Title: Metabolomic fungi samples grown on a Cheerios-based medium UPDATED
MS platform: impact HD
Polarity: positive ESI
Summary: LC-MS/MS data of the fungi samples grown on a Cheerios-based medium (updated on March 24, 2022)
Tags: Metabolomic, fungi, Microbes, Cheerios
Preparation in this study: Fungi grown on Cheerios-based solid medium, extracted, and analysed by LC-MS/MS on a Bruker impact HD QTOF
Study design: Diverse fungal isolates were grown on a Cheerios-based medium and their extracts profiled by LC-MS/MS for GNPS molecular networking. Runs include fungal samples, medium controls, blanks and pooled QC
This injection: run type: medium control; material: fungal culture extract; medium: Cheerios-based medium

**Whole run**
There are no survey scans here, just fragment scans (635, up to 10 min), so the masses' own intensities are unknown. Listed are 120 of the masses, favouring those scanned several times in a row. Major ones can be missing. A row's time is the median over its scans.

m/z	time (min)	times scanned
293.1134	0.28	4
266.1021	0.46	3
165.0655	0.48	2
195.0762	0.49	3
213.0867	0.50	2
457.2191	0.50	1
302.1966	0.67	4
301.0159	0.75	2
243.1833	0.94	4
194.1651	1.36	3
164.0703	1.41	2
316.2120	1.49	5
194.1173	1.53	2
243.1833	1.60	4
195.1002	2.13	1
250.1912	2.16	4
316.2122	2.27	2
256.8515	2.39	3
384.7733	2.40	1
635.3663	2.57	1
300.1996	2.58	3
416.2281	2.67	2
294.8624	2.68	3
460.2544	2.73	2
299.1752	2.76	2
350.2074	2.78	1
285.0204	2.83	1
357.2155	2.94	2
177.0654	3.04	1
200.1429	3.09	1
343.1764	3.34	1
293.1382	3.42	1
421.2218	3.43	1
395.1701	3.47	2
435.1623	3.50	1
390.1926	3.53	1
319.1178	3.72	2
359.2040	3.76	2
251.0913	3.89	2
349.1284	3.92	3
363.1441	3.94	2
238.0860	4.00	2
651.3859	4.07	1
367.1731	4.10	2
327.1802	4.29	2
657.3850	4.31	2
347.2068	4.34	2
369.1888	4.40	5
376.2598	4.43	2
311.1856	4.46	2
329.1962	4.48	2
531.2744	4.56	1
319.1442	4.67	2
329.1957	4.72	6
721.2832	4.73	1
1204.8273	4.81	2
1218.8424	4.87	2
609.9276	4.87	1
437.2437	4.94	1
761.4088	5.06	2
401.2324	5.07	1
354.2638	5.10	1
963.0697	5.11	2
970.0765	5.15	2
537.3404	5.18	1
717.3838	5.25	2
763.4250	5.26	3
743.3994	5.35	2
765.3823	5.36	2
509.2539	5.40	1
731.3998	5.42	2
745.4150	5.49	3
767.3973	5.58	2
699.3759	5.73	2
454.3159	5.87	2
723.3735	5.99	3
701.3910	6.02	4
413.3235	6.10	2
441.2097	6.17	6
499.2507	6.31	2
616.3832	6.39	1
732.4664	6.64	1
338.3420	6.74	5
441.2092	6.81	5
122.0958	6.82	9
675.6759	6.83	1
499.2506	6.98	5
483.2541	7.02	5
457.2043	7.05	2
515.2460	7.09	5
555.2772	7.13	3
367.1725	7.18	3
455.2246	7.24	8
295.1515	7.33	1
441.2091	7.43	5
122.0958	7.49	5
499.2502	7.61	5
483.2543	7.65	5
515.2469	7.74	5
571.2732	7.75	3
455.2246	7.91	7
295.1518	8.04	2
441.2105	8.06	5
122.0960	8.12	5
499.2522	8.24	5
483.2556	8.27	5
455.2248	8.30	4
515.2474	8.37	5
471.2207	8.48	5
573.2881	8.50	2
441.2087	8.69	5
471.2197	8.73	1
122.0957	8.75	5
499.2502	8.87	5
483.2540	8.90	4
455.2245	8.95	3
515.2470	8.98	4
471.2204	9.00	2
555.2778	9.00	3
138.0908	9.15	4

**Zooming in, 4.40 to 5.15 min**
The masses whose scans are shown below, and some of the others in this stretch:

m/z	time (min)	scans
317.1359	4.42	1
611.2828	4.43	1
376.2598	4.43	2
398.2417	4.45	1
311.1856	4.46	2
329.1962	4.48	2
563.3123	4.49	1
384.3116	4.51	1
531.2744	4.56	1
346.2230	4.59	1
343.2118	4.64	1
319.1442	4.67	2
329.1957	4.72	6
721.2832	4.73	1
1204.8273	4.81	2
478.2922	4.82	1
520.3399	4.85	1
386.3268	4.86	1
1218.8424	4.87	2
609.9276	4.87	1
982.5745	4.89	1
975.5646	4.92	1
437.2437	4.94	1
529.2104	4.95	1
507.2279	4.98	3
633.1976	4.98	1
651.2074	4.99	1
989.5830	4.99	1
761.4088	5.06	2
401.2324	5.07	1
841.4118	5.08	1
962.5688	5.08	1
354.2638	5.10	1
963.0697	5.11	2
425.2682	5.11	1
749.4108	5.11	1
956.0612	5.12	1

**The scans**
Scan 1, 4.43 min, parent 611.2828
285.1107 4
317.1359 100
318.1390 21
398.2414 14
Ion formula probably C32H44NaO10+. Confidence 0.81.
Fragment ions: 285.1107 = C17H17O4+ | 398.2414 = C23H35NaO4+•

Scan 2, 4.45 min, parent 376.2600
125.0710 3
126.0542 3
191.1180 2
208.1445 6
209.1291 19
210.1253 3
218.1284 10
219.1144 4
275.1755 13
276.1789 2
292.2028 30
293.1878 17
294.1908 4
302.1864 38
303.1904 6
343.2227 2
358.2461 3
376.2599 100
Likely CC(C)(C)C(=O)Nc1cc(NC(=O)C(C)(C)C)cc(NC(=O)C(C)(C)C)c1 (C21H33N3O3, [M+H]+). Confidence 0.71.
Fragment ions: 125.0710 = C6H9N2O+ | 126.0542 = C6H8NO2+ | 191.1180 = C11H15N2O+ | 208.1445 = C11H18N3O+ | 218.1284 = C12H16N3O+ | 275.1755 = C16H23N2O2+ from *c1cc(NC(=O)C(C)(C)C)cc(NC(=O)C(C)(C)C)c1 | 292.2028 = C18H28O3+• | 302.1864 = C17H24N3O2+ | 358.2461 = C21H32N3O2+ | 376.2599 = C21H34N3O3+ (precursor)
Chance of each structure for C21H33N3O3 [M+H]+: CC(C)(C)C(=O)Nc1cc(NC(=O)C(C)(C)C)cc(NC(=O)C(C)(C)C)c1: 0.71 | other: 0.29

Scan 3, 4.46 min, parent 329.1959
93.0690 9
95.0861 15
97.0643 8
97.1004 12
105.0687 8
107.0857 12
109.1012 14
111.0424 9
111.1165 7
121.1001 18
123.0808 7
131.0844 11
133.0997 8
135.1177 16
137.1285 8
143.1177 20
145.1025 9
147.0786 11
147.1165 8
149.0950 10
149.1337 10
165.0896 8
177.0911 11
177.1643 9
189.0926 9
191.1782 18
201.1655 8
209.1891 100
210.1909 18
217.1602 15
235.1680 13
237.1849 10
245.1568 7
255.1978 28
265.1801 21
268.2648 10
[M+H]+ of C17H28O6; probably CCCCCCCCCCC(C(=O)O)C1(C(=O)O)CCC(=O)O1 or a near isomer. Confidence 0.90.
Fragment ions: 93.0690 = C7H9+ | 95.0861 = C7H11+ | 97.0643 = C6H9O+ | 97.1004 = C7H13+ | 105.0687 = C8H9+ | 107.0857 = C8H11+ | 109.1012 = C8H13+ | 111.1165 = C8H15+ | 121.1001 = C9H13+ | 131.0844 = C10H11+ | 147.1165 = C11H15+ | 149.0950 = C10H13O+ | 165.0896 = C10H13O2+ | 177.0911 = C11H13O2+ | 191.1782 = C14H23+ | 209.1891 = C14H25O+ | 235.1680 = C15H23O2+ | 237.1849 = C15H25O2+ | 265.1801 = C16H25O3+

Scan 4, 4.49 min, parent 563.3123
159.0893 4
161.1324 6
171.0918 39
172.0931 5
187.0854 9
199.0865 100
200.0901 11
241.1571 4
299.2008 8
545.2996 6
Tentative: Teraspiridole A (C33H42N2O6, [M+H]+), CC(=O)OC1CC2C(C)(C)OC(=O)C=CC2(C)C2CCC3(C)OC4(CC3C12C)c1ccccc1N1C(=O)C(C)NC14, or a close isomer.
Fragment ions: 161.1324 = C12H17+ | 171.0918 = C11H11N2+ | 187.0854 = C11H11N2O+ | 199.0865 = C12H11N2O+ | 241.1571 = C17H21O+ | 299.2008 = C20H27O2+ | 545.2996 = C33H41N2O5+

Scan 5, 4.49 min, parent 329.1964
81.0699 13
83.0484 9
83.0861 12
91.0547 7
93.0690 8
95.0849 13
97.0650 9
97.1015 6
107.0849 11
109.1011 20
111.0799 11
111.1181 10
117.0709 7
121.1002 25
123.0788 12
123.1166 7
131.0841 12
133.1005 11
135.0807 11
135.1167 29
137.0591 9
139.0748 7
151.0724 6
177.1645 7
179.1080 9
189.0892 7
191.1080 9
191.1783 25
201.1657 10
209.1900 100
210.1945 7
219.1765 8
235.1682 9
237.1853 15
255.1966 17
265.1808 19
[M+H]+ of C17H28O6: CCCCCCCCCCC(C(=O)O)C1(C(=O)O)CCC(=O)O1, or an isomer much like it. Confidence 0.90.
Fragment ions: 81.0699 = C6H9+ | 83.0484 = C5H7O+ | 83.0861 = C6H11+ | 91.0547 = C7H7+ | 93.0690 = C7H9+ | 95.0849 = C7H11+ | 97.0650 = C6H9O+ | 97.1015 = C7H13+ | 107.0849 = C8H11+ | 109.1011 = C8H13+ | 111.0799 = C7H11O+ | 121.1002 = C9H13+ | 123.1166 = C9H15+ | 133.1005 = C10H13+ | 135.0807 = C9H11O+ | 135.1167 = C10H15+ | 137.0591 = C8H9O2+ | 139.0748 = C8H11O2+ | 191.1783 = C14H23+ | 209.1900 = C14H25O+ | 235.1682 = C15H23O2+ | 237.1853 = C15H25O2+

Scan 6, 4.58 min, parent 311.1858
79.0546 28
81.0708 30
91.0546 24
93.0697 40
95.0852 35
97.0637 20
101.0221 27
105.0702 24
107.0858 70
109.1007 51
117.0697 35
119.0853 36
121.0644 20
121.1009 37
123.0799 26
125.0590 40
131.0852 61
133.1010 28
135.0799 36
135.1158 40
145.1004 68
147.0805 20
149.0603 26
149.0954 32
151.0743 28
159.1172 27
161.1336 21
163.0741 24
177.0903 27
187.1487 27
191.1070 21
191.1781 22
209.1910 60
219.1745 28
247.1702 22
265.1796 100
Composition C17H27O5+; not identified further. Confidence 0.99.
Fragment ions: 79.0546 = C6H7+ | 91.0546 = C7H7+ | 93.0697 = C7H9+ | 95.0852 = C7H11+ | 97.0637 = C6H9O+ | 101.0221 = C4H5O3+ | 105.0702 = C8H9+ | 107.0858 = C8H11+ | 109.1007 = C8H13+ | 117.0697 = C9H9+ | 119.0853 = C9H11+ | 121.0644 = C8H9O+ | 121.1009 = C9H13+ | 125.0590 = C7H9O2+ | 131.0852 = C10H11+ | 133.1010 = C10H13+ | 135.0799 = C9H11O+ | 135.1158 = C10H15+ | 145.1004 = C11H13+ | 147.0805 = C10H11O+ | 149.0954 = C10H13O+ | 151.0743 = C9H11O2+ | 159.1172 = C12H15+ | 163.0741 = C10H11O2+ | 177.0903 = C11H13O2+ | 191.1070 = C12H15O2+ | 191.1781 = C14H23+ | 219.1745 = C15H23O+ | 265.1796 = C16H25O3+

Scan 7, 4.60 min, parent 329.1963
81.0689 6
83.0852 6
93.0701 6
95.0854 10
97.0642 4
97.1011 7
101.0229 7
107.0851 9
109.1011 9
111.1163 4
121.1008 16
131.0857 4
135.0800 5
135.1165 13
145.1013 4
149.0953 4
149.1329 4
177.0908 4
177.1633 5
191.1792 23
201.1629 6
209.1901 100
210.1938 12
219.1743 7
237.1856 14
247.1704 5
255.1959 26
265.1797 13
Tentative: 2-[(1S)-1-carboxyundecyl]-5-oxotetrahydrofuran-2-carboxylic acid (C17H28O6, [M+H]+), CCCCCCCCCCC(C(=O)O)C1(C(=O)O)CCC(=O)O1, or a close isomer. Chain, branch and double-bond positions are not determined.
Fragment ions: 81.0689 = C6H9+ | 83.0852 = C6H11+ | 93.0701 = C7H9+ | 95.0854 = C7H11+ | 97.0642 = C6H9O+ | 101.0229 = C4H5O3+ | 107.0851 = C8H11+ | 109.1011 = C8H13+ | 111.1163 = C8H15+ | 121.1008 = C9H13+ | 131.0857 = C10H11+ | 135.0800 = C9H11O+ | 135.1165 = C10H15+ | 145.1013 = C11H13+ | 149.0953 = C10H13O+ | 191.1792 = C14H23+ | 201.1629 = C15H21+ | 209.1901 = C14H25O+ | 219.1743 = C15H23O+ | 255.1959 = C15H27O3+ | 265.1797 = C16H25O3+

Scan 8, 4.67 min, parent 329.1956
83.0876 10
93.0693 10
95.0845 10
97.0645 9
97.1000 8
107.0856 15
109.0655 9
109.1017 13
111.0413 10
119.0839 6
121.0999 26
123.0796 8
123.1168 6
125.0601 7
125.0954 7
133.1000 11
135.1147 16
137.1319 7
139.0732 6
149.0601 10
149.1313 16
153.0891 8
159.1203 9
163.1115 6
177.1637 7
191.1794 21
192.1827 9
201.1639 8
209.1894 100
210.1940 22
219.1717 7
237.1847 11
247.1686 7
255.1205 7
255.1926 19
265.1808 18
[M+H]+ of C17H28O6: CCCCCCCCCCC(C(=O)O)C1(C(=O)O)CCC(=O)O1, or an isomer much like it. Confidence 0.91.
Fragment ions: 93.0693 = C7H9+ | 95.0845 = C7H11+ | 97.0645 = C6H9O+ | 97.1000 = C7H13+ | 107.0856 = C8H11+ | 109.1017 = C8H13+ | 121.0999 = C9H13+ | 123.1168 = C9H15+ | 125.0601 = C7H9O2+ | 125.0954 = C8H13O+ | 133.1000 = C10H13+ | 137.1319 = C10H17+ | 149.0601 = C9H9O2+ | 149.1313 = C11H17+ | 163.1115 = C11H15O+ | 177.1637 = C13H21+ | 191.1794 = C14H23+ | 201.1639 = C15H21+ | 209.1894 = C14H25O+ | 237.1847 = C15H25O2+ | 247.1686 = C16H23O2+ | 255.1205 = C13H19O5+

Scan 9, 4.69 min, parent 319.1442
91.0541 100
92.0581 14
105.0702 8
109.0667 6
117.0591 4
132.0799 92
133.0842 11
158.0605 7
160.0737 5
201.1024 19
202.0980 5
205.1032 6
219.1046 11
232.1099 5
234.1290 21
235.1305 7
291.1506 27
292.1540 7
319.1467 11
Ion C20H19N2O2+, likely [M+H]+ of C20H18N2O2; structure open. Confidence 0.95.
Fragment ions: 91.0541 = C7H7+ | 105.0702 = C8H9+ | 132.0799 = C9H10N+ | 158.0605 = C10H8NO+ | 201.1024 = C12H13N2O+ | 219.1046 = C16H13N+• | 319.1467 = C20H19N2O2+ (precursor)
Chance of each structure for C20H18N2O2 [M+H]+: 3,6-dibenzylidene-1,4-dimethylpiperazine-2,5-dione, Cn1c(=O)c(=Cc2ccccc2)n(C)c(=O)c1=Cc1ccccc1: 0.48 | other: 0.52

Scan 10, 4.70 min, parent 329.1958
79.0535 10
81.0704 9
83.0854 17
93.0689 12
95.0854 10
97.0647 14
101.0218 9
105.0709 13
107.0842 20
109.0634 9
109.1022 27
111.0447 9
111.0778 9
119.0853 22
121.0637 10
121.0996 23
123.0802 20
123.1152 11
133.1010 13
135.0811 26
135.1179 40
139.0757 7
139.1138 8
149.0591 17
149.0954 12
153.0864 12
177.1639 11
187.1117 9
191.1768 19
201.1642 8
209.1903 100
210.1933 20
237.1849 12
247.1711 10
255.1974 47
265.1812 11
Ion formula probably C17H29O6+. This ion alone may not settle the call. Confidence 0.83.
Fragment ions: 79.0535 = C6H7+ | 81.0704 = C6H9+ | 83.0854 = C6H11+ | 93.0689 = C7H9+ | 95.0854 = C7H11+ | 97.0647 = C6H9O+ | 119.0853 = C9H11+ | 121.0637 = C8H9O+ | 133.1010 = C10H13+ | 139.0757 = C8H11O2+ | 149.0591 = C9H9O2+ | 149.0954 = C10H13O+ | 177.1639 = C13H21+ | 201.1642 = C15H21+ | 209.1903 = C14H25O+ | 237.1849 = C15H25O2+

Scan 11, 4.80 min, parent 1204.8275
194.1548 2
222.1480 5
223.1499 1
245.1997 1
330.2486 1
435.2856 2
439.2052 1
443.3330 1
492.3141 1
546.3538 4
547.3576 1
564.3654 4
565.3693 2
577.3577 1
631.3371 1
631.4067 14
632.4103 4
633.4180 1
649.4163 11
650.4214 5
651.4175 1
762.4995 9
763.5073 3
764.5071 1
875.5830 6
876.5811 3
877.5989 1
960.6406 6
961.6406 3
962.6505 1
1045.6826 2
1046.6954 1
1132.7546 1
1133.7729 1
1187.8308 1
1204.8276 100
Composition C61H110N11O13+; not identified further.

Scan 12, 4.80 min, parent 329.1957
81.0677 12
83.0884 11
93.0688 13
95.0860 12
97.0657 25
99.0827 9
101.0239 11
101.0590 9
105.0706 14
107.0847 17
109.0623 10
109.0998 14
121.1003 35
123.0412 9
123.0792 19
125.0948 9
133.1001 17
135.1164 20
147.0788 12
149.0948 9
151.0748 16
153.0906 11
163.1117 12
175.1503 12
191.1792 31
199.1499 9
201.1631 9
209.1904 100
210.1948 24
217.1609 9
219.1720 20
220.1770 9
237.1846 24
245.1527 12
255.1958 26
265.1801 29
[M+H]+ of C17H28O6; probably CCCCCCCCCCC(C(=O)O)C1(C(=O)O)CCC(=O)O1 or a near isomer. Confidence 0.88.
Fragment ions: 93.0688 = C7H9+ | 95.0860 = C7H11+ | 101.0239 = C4H5O3+ | 101.0590 = C5H9O2+ | 107.0847 = C8H11+ | 121.1003 = C9H13+ | 125.0948 = C8H13O+ | 133.1001 = C10H13+ | 135.1164 = C10H15+ | 149.0948 = C10H13O+ | 151.0748 = C9H11O2+ | 153.0906 = C9H13O2+ | 163.1117 = C11H15O+ | 191.1792 = C14H23+ | 201.1631 = C15H21+ | 209.1904 = C14H25O+ | 237.1846 = C15H25O2+ | 245.1527 = C16H21O2+ | 255.1958 = C15H27O3+ | 265.1801 = C16H25O3+

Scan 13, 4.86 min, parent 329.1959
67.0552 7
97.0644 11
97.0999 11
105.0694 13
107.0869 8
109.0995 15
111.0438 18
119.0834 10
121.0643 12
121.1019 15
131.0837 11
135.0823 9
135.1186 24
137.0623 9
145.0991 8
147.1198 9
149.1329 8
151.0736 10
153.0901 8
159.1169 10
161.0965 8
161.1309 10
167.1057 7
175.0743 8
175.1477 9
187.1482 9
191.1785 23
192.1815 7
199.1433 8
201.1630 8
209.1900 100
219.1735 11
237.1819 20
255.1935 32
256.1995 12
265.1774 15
[M+H]+ of C17H28O6; probably CCCCCCCCCCC(C(=O)O)C1(C(=O)O)CCC(=O)O1 or a near isomer. Confidence 0.87.
Fragment ions: 97.0644 = C6H9O+ | 97.0999 = C7H13+ | 105.0694 = C8H9+ | 111.0438 = C6H7O2+ | 121.0643 = C8H9O+ | 149.1329 = C11H17+ | 153.0901 = C9H13O2+ | 159.1169 = C12H15+ | 161.0965 = C11H13O+ | 167.1057 = C10H15O2+ | 175.0743 = C11H11O2+ | 175.1477 = C13H19+ | 187.1482 = C14H19+ | 191.1785 = C14H23+ | 201.1630 = C15H21+ | 209.1900 = C14H25O+ | 219.1735 = C15H23O+ | 255.1935 = C15H27O3+

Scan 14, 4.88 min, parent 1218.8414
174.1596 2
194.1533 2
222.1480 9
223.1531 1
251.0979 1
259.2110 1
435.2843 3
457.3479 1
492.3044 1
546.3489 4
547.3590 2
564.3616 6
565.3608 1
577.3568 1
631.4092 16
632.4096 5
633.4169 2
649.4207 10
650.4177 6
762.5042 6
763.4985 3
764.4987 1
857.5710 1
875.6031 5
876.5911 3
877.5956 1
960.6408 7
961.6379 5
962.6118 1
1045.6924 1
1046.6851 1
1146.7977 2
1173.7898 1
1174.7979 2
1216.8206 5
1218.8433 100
[M+H]+ of C62H111N11O13; probably Leucinostatin A, CCC(=O)CC(O)CC(C)CC(NC(=O)C1CC(C)CN1C(=O)C=CC(C)CC)C(=O)NC(C(=O)NC(C)(C)C(=O)NC(CC(C)C)C(=O)NC(CC(C)C)C(=O)NC(C)(C)C(=O)NC(C)(C)C(=O)NCCC(=O)NC(C)CN(C)C)C(O)C(C)C or a near isomer.

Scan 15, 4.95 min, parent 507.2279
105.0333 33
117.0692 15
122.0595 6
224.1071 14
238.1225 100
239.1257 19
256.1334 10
Asperphenamate, C32H30N2O4, [M+H]+, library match (level 2). SMILES O=C(NC(COC(=O)C(Cc1ccccc1)NC(=O)c1ccccc1)Cc1ccccc1)c1ccccc1.
Fragment ions: 105.0333 = C7H5O+ benzoyl | 117.0692 = C9H9+ | 122.0595 = C7H8NO+ from *NC(=O)c1ccccc1 | 224.1071 = C15H14NO+ from *C(Cc1ccccc1)NC(=O)c1ccccc1 | 238.1225 = C16H16NO+ from *CC(Cc1ccccc1)NC(=O)c1ccccc1 | 256.1334 = C16H18NO2+

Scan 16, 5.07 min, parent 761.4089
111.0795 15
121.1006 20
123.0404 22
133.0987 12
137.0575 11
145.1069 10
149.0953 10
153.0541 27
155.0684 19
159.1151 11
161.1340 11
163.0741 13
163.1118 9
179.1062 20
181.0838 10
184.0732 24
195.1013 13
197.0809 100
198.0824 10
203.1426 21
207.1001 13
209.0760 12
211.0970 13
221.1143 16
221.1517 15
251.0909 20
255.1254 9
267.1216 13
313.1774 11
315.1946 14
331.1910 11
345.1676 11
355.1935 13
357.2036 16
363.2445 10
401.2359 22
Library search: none. No confident formula. Low-mass fragments fit 163.1118 C11H15O+, 153.0541 C8H9O3+, 121.1006 C9H13+.

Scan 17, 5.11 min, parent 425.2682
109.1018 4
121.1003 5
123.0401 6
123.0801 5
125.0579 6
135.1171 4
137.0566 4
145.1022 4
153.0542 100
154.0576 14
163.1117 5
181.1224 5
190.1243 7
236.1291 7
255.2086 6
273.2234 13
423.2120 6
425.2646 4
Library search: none. No confident formula. Low-mass fragments fit 163.1117 C11H15O+, 153.0542 C8H9O3+.

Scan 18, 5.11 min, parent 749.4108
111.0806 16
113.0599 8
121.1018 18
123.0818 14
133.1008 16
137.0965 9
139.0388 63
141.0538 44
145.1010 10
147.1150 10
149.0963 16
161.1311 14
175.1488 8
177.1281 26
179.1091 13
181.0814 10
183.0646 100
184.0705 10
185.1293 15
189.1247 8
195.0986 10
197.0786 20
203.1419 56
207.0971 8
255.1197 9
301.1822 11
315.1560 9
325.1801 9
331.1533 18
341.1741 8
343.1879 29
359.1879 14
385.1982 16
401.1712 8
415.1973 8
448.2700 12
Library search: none. No confident formula. Low-mass fragments fit 161.1311 C12H17+, 149.0963 C10H13O+, 145.1010 C11H13+, 139.0388 C7H7O3+, 137.0965 C9H13O+, 133.1008 C10H13+, 113.0599 C6H9O2+, 111.0806 C7H11O+.

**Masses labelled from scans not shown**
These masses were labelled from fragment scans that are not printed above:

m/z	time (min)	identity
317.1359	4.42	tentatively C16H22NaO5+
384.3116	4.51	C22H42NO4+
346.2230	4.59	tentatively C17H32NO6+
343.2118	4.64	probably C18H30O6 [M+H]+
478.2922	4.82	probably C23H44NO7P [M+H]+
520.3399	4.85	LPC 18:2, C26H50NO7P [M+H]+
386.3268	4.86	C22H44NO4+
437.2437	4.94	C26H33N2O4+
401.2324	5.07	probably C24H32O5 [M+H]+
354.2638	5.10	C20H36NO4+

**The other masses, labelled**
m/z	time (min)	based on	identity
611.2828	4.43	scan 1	tentatively C32H44NaO10+
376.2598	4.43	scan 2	likely CC(C)(C)C(=O)Nc1cc(NC(=O)C(C)(C)C)cc(NC(=O)C(C)(C)C)c1, C21H33N3O3 [M+H]+, usually a lab contaminant
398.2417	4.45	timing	probably [M+Na]+ of the molecule that gives 376.2598 (C21H33N3O3), usually a lab contaminant
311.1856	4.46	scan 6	C17H27O5+
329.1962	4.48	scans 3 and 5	likely CCCCCCCCCCC(C(=O)O)C1(C(=O)O)CCC(=O)O1 or an isomer, C17H28O6 [M+H]+
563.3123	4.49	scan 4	tentatively Teraspiridole A or an isomer, C33H42N2O6 [M+H]+
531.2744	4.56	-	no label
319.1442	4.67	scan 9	probably C20H18N2O2 [M+H]+
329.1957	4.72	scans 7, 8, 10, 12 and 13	CCCCCCCCCCC(C(=O)O)C1(C(=O)O)CCC(=O)O1 or an isomer, C17H28O6 [M+H]+
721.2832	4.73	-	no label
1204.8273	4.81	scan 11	probably C61H110N11O13+
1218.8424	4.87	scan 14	likely Leucinostatin A or an isomer, C62H111N11O13 [M+H]+
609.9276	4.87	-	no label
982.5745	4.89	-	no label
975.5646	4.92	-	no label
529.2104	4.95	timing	probably [M+Na]+ of the molecule that gives 507.2279 (putatively Asperphenamate)
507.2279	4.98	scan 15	putatively Asperphenamate, C32H30N2O4 [M+H]+
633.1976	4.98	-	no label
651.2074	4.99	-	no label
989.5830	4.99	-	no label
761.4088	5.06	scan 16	no label
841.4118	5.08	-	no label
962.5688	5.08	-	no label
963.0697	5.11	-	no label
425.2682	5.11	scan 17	no label
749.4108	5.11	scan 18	no label
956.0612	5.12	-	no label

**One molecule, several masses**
- At 4.43 min, 2 masses probably come from one molecule, likely CC(C)(C)C(=O)Nc1cc(NC(=O)C(C)(C)C)cc(NC(=O)C(C)(C)C)c1 (C21H33N3O3), usually a lab contaminant: 376.2598 [M+H]+ and 398.2417 [M+Na]+.
- At 4.98 min, 2 masses probably come from one molecule, putatively Asperphenamate (C32H30N2O4): 507.2279 [M+H]+ and 529.2104 [M+Na]+.